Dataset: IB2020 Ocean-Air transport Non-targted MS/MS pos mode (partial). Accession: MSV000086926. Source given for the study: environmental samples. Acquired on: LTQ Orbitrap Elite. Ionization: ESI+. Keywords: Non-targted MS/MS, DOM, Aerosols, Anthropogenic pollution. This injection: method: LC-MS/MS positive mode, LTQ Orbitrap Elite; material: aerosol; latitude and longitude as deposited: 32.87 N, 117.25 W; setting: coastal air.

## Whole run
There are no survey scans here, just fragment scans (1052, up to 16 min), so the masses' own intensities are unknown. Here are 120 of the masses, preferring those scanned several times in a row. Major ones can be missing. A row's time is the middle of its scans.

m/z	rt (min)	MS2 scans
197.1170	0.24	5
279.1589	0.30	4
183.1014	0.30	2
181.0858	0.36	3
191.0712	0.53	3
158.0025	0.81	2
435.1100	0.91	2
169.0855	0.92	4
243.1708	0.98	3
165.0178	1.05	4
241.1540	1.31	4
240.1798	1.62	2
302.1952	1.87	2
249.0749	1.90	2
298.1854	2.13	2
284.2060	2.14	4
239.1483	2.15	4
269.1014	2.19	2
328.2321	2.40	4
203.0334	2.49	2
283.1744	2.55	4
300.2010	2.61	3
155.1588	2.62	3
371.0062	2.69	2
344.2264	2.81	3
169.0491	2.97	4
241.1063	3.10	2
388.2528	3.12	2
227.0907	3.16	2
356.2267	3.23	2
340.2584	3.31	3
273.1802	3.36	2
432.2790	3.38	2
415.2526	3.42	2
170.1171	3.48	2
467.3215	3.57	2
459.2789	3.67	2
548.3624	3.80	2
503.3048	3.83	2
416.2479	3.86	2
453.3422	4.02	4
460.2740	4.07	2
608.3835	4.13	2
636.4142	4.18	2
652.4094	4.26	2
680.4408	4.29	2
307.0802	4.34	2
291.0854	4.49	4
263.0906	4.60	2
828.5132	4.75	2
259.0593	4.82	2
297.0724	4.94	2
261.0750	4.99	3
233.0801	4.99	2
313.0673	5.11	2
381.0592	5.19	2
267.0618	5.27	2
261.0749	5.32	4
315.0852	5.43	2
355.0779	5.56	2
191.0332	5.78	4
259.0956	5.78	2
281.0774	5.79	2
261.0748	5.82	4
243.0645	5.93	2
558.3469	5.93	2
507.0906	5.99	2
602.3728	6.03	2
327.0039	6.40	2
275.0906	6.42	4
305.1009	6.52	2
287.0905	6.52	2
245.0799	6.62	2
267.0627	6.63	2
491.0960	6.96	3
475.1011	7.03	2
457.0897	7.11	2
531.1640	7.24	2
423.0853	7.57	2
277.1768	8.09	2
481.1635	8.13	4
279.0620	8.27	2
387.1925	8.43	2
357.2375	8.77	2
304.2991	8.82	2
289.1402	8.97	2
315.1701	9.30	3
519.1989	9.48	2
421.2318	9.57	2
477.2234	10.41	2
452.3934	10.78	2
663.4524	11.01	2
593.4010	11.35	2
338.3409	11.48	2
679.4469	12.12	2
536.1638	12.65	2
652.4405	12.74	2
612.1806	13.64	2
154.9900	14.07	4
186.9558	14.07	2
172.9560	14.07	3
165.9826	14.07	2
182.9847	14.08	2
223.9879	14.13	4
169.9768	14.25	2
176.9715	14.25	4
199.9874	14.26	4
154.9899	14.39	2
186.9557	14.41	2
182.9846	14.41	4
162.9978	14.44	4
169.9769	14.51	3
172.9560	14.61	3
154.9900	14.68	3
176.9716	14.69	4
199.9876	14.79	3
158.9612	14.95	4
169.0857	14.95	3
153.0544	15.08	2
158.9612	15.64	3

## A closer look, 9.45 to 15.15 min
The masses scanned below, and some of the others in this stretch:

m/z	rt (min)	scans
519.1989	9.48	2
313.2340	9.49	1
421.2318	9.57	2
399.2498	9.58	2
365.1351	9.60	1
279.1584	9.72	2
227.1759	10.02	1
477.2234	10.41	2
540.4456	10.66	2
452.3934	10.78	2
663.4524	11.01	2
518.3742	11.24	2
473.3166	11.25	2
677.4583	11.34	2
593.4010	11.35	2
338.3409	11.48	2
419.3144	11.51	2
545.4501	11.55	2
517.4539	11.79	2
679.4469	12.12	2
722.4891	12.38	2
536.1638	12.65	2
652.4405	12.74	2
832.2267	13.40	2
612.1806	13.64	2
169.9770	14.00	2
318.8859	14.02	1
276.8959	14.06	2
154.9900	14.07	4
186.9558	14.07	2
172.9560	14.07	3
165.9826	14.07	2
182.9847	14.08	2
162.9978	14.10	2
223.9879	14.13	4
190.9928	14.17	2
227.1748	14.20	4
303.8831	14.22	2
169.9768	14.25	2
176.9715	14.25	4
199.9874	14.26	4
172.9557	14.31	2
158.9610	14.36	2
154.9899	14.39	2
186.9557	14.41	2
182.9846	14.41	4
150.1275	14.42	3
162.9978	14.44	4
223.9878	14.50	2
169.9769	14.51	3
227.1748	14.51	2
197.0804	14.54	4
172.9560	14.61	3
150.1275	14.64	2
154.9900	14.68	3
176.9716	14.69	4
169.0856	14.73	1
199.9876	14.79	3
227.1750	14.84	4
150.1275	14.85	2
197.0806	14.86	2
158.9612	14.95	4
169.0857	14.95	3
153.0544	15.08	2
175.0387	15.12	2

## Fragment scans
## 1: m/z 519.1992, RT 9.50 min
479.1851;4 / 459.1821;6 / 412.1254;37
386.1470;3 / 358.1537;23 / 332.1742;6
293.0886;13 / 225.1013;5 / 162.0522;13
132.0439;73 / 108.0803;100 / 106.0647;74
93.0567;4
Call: Fragments: 132.0439 C8H6NO+, 108.0803 C7H10N+, 106.0647 C7H8N+. Likely formula C29H25F3N4O2 ([M+H]+, ion C29H26F3N4O2+). Estimated probability 0.86.

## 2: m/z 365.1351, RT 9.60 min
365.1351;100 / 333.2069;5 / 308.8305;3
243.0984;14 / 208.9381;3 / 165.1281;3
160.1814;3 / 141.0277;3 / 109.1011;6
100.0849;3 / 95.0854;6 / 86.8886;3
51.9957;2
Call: Ion formula probably C20H22NaO5+.

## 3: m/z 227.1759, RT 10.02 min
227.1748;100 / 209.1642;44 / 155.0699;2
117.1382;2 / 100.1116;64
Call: Neutral losses: H2O to 209.1642. Fragments: 209.1642 C12H21N2O+, 100.1116 C6H14N+. Likely formula C12H22N2O2 ([M+H]+, ion C12H23N2O2+). Estimated probability 0.84.
Candidates for C12H22N2O2 [M+H]+, with the chance of each:
- 1,8-diazacyclotetradecane-2,7-dione, O=C1CCCCC(=O)NCCCCCCN1: 38%
- none of these: 62%

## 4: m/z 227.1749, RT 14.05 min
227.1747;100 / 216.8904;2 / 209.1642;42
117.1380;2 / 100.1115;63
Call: Peaks explained: 209.1642 C12H21N2O+, 100.1115 C6H14N+. Ion formula C12H23N2O2+; adduct and structure open. Estimated probability 1.00.

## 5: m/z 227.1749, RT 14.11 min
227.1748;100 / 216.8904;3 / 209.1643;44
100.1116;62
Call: Fragment formulas: 209.1643 C12H21N2O+, 100.1116 C6H14N+. Ion formula C12H23N2O2+; adduct and structure open. Estimated probability 1.00.

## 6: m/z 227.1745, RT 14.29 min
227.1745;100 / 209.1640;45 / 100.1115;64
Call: Peaks explained: 209.1640 C12H21N2O+, 100.1115 C6H14N+. Ion formula C12H23N2O2+; adduct and structure open. Estimated probability 1.00.

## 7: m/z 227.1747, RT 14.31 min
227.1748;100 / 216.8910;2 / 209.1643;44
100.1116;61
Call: Fragment formulas: 209.1643 C12H21N2O+, 100.1116 C6H14N+. Likely formula C12H22N2O2 ([M+H]+, ion C12H23N2O2+). Estimated probability 0.83.
Candidates for C12H22N2O2 [M+H]+, with the chance of each:
- 1,8-diazacyclotetradecane-2,7-dione, O=C1CCCCC(=O)NCCCCCCN1: 43%
- none of these: 57%

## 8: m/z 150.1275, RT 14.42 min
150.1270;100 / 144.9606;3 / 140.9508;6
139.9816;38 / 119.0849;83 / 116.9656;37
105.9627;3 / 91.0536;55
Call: Peaks explained: 119.0849 C9H11+, 91.0536 C7H7+. Ion formula C10H16N+; adduct and structure open. Estimated probability 1.00.

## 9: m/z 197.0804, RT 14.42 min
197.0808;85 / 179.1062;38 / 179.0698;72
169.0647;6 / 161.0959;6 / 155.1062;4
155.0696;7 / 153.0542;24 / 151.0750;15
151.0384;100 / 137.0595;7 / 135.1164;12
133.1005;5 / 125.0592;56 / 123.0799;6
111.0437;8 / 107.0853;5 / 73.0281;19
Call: Likely formula C10H12O4 ([M+H]+, ion C10H13O4+). Estimated probability 0.97.
Candidates for C10H12O4 [M+H]+, with the chance of each:
- beta-Hydroxypropiovanillone, COc1cc(C(=O)CCO)ccc1O: 18%
- 2,4'-dihydroxy-3'-methoxypropiophenone, COc1cc(C(=O)C(C)O)ccc1O: 4%
- none of these: 78%

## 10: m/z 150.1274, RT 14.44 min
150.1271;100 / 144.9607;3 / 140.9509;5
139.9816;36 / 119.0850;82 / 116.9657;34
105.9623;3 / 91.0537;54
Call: Fragments: 119.0850 C9H11+, 91.0537 C7H7+. Ion formula C10H16N+; adduct and structure open. Estimated probability 1.00.

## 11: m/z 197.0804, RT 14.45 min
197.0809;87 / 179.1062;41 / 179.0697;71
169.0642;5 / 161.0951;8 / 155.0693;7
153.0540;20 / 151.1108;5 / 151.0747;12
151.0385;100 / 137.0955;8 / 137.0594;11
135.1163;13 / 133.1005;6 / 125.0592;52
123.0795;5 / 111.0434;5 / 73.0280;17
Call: Assigned product ions: 179.0697 C10H11O3+, 151.0385 C8H7O3+. Likely formula C10H12O4 ([M+H]+, ion C10H13O4+). Estimated probability 0.90.

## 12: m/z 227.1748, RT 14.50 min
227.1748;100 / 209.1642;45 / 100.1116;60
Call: Assigned product ions: 209.1642 C12H21N2O+, 100.1116 C6H14N+. Ion formula C12H23N2O2+; adduct and structure open. Estimated probability 1.00.

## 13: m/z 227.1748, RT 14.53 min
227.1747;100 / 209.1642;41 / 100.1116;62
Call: Peaks explained: 209.1642 C12H21N2O+, 100.1116 C6H14N+. Ion formula C12H23N2O2+; adduct and structure open. Estimated probability 1.00.

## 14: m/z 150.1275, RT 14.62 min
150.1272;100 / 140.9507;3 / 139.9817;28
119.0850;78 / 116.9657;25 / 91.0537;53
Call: Assigned ions: 119.0850 C9H11+, 91.0537 C7H7+. Ion formula C10H16N+; adduct and structure open. Estimated probability 1.00. Likely class: Benzene and substituted derivatives.

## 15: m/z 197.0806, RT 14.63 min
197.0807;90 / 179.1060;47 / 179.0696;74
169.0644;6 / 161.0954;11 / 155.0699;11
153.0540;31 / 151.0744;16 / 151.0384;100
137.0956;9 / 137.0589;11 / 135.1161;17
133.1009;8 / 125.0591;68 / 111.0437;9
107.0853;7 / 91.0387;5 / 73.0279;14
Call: Assigned product ions: 179.0696 C10H11O3+, 151.0384 C8H7O3+, 125.0591 C7H9O2+. Likely formula C10H12O4 ([M+H]+, ion C10H13O4+). Estimated probability 0.97.
Candidates for C10H12O4 [M+H]+, with the chance of each:
- beta-Hydroxypropiovanillone, COc1cc(C(=O)CCO)ccc1O: 18%
- 2,4'-dihydroxy-3'-methoxypropiophenone, COc1cc(C(=O)C(C)O)ccc1O: 4%
- none of these: 78%

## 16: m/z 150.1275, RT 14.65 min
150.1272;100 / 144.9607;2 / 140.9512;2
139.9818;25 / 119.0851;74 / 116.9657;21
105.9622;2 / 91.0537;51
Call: Fragment formulas: 119.0851 C9H11+, 91.0537 C7H7+. Ion formula C10H16N+; adduct and structure open. Estimated probability 1.00.

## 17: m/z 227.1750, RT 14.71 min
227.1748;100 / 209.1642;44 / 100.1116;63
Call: Assigned ions: 209.1642 C12H21N2O+, 100.1116 C6H14N+. Ion formula C12H23N2O2+; adduct and structure open. Estimated probability 1.00.

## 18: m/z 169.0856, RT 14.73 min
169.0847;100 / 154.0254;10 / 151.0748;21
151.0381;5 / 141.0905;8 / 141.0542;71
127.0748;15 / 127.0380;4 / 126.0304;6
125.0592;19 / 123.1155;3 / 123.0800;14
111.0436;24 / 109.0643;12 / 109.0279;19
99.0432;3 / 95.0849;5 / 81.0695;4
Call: Assigned product ions: 151.0748 C9H11O2+, 141.0542 C7H9O3+, 111.0436 C6H7O2+. Likely formula C9H12O3 ([M+H]+, ion C9H13O3+). Estimated probability 0.73.

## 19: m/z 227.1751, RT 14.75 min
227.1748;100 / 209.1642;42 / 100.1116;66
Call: Ion formula C12H23N2O2+; adduct and structure open. Estimated probability 1.00.

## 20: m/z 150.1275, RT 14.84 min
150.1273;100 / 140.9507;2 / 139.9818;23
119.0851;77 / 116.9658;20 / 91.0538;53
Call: Fragment formulas: 119.0851 C9H11+, 91.0538 C7H7+. Ion formula C10H16N+; adduct and structure open. Estimated probability 1.00.

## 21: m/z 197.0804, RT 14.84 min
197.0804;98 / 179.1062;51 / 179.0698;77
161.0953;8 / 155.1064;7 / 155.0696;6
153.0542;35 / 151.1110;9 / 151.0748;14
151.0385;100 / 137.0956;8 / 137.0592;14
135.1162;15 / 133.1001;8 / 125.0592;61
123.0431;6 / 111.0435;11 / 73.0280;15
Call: Fragment formulas: 179.0698 C10H11O3+, 151.0385 C8H7O3+. Likely formula C10H12O4 ([M+H]+, ion C10H13O4+). Estimated probability 0.89.

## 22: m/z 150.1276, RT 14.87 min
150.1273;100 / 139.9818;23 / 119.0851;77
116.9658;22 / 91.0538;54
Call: Fragments: 119.0851 C9H11+, 91.0538 C7H7+. Ion formula C10H16N+; adduct and structure open. Estimated probability 1.00.

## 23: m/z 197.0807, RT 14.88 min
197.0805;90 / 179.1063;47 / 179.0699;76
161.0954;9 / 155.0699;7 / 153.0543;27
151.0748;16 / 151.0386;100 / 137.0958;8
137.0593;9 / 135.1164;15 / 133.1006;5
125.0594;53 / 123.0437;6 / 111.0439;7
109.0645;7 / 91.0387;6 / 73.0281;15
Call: Assigned product ions: 179.0699 C10H11O3+, 153.0543 C8H9O3+, 151.0386 C8H7O3+, 125.0594 C7H9O2+. Likely formula C10H12O4 ([M+H]+, ion C10H13O4+). Estimated probability 0.89.

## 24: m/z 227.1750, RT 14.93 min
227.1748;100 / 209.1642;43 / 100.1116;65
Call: Assigned product ions: 209.1642 C12H21N2O+, 100.1116 C6H14N+. Ion formula C12H23N2O2+; adduct and structure open. Estimated probability 1.00.

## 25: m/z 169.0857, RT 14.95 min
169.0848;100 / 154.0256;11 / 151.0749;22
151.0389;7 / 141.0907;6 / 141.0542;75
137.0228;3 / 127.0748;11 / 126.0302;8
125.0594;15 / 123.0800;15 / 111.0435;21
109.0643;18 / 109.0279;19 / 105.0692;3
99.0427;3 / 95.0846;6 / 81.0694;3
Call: Fragments: 151.0749 C9H11O2+, 141.0542 C7H9O3+. Ion formula C9H13O3+; adduct and structure open. Estimated probability 1.00.

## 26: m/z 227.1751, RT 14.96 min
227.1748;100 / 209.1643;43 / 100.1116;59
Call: Fragments: 209.1643 C12H21N2O+, 100.1116 C6H14N+. Ion formula C12H23N2O2+; adduct and structure open. Estimated probability 1.00.

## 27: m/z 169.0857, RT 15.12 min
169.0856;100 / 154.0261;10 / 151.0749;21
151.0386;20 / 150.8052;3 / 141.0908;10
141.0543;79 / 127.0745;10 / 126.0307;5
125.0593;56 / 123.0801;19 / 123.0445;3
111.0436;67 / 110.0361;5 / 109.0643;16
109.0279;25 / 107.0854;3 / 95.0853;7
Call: Peaks explained: 151.0749 C9H11O2+, 141.0543 C7H9O3+, 125.0593 C7H9O2+, 123.0801 C8H11O+, 111.0436 C6H7O2+, 109.0279 C6H5O2+. Likely formula C9H12O3 ([M+H]+, ion C9H13O3+). Estimated probability 0.72.

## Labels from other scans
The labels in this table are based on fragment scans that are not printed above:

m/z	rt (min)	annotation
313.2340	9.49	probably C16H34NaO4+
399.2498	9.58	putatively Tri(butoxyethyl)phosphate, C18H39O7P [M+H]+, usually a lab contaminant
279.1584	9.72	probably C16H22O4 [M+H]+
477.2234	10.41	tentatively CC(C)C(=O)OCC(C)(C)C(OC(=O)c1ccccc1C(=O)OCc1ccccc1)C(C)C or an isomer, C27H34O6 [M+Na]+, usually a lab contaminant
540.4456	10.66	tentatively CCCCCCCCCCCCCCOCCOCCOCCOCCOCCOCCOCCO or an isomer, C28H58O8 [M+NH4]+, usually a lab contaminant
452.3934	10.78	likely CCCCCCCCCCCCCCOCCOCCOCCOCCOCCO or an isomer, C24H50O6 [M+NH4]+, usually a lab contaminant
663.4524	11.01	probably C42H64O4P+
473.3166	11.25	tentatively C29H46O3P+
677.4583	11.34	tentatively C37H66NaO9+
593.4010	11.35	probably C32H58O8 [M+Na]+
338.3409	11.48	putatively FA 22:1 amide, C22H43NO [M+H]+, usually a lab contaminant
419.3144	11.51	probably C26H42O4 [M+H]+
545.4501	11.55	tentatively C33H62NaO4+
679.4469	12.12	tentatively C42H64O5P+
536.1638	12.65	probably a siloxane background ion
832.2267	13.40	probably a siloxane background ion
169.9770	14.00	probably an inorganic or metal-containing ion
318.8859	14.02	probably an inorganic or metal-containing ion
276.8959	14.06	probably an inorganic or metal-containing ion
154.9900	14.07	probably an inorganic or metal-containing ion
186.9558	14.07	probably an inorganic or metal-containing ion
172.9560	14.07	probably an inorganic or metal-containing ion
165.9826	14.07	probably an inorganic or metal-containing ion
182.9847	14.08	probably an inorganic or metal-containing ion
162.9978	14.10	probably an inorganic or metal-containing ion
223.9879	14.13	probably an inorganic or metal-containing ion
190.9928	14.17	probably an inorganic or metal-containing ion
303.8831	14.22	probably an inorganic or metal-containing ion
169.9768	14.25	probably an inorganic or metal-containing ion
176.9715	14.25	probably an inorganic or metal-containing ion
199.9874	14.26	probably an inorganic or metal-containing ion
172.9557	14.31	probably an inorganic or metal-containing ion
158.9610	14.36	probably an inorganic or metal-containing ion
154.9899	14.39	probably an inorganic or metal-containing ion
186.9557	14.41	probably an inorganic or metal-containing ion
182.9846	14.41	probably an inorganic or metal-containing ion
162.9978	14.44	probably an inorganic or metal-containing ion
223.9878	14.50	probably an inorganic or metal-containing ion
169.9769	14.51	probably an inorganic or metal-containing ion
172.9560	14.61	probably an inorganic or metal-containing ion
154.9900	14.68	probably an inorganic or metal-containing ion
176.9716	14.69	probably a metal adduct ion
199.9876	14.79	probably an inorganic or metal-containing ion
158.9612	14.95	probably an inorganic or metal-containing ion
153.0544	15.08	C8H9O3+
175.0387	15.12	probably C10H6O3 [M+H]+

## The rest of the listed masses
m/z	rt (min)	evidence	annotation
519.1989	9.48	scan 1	probably C29H25F3N4O2 [M+H]+
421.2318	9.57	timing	probably [M+Na]+ of the molecule that gives 399.2498 (putatively Tri(butoxyethyl)phosphate), usually a lab contaminant
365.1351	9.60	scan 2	tentatively C20H22NaO5+
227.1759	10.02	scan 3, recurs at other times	probably C12H22N2O2 [M+H]+ (perhaps background, or a peak's tail)
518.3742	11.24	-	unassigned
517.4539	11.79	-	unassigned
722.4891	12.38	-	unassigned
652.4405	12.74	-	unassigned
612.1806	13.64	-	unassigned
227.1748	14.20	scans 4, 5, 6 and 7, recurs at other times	probably C12H22N2O2 [M+H]+ (perhaps background, or a peak's tail)
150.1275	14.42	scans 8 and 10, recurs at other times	C10H16N+ (perhaps background, or a peak's tail)
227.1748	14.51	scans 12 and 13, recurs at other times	C12H23N2O2+ (perhaps background, or a peak's tail)
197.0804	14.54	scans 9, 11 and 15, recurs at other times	probably C10H12O4 [M+H]+ (perhaps background, or a peak's tail)
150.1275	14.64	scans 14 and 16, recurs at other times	C10H16N+ (perhaps background, or a peak's tail)
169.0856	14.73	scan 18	probably C9H12O3 [M+H]+
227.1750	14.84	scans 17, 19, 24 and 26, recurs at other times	C12H23N2O2+ (perhaps background, or a peak's tail)
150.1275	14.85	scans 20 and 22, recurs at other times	C10H16N+ (perhaps background, or a peak's tail)
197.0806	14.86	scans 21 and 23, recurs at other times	probably C10H12O4 [M+H]+ (perhaps background, or a peak's tail)
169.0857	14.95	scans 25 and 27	probably C9H12O3 [M+H]+

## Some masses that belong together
- At 9.58 min, 2 masses probably come from one molecule, putatively Tri(butoxyethyl)phosphate (C18H39O7P), usually a lab contaminant: 399.2498 [M+H]+ and 421.2318 [M+Na]+.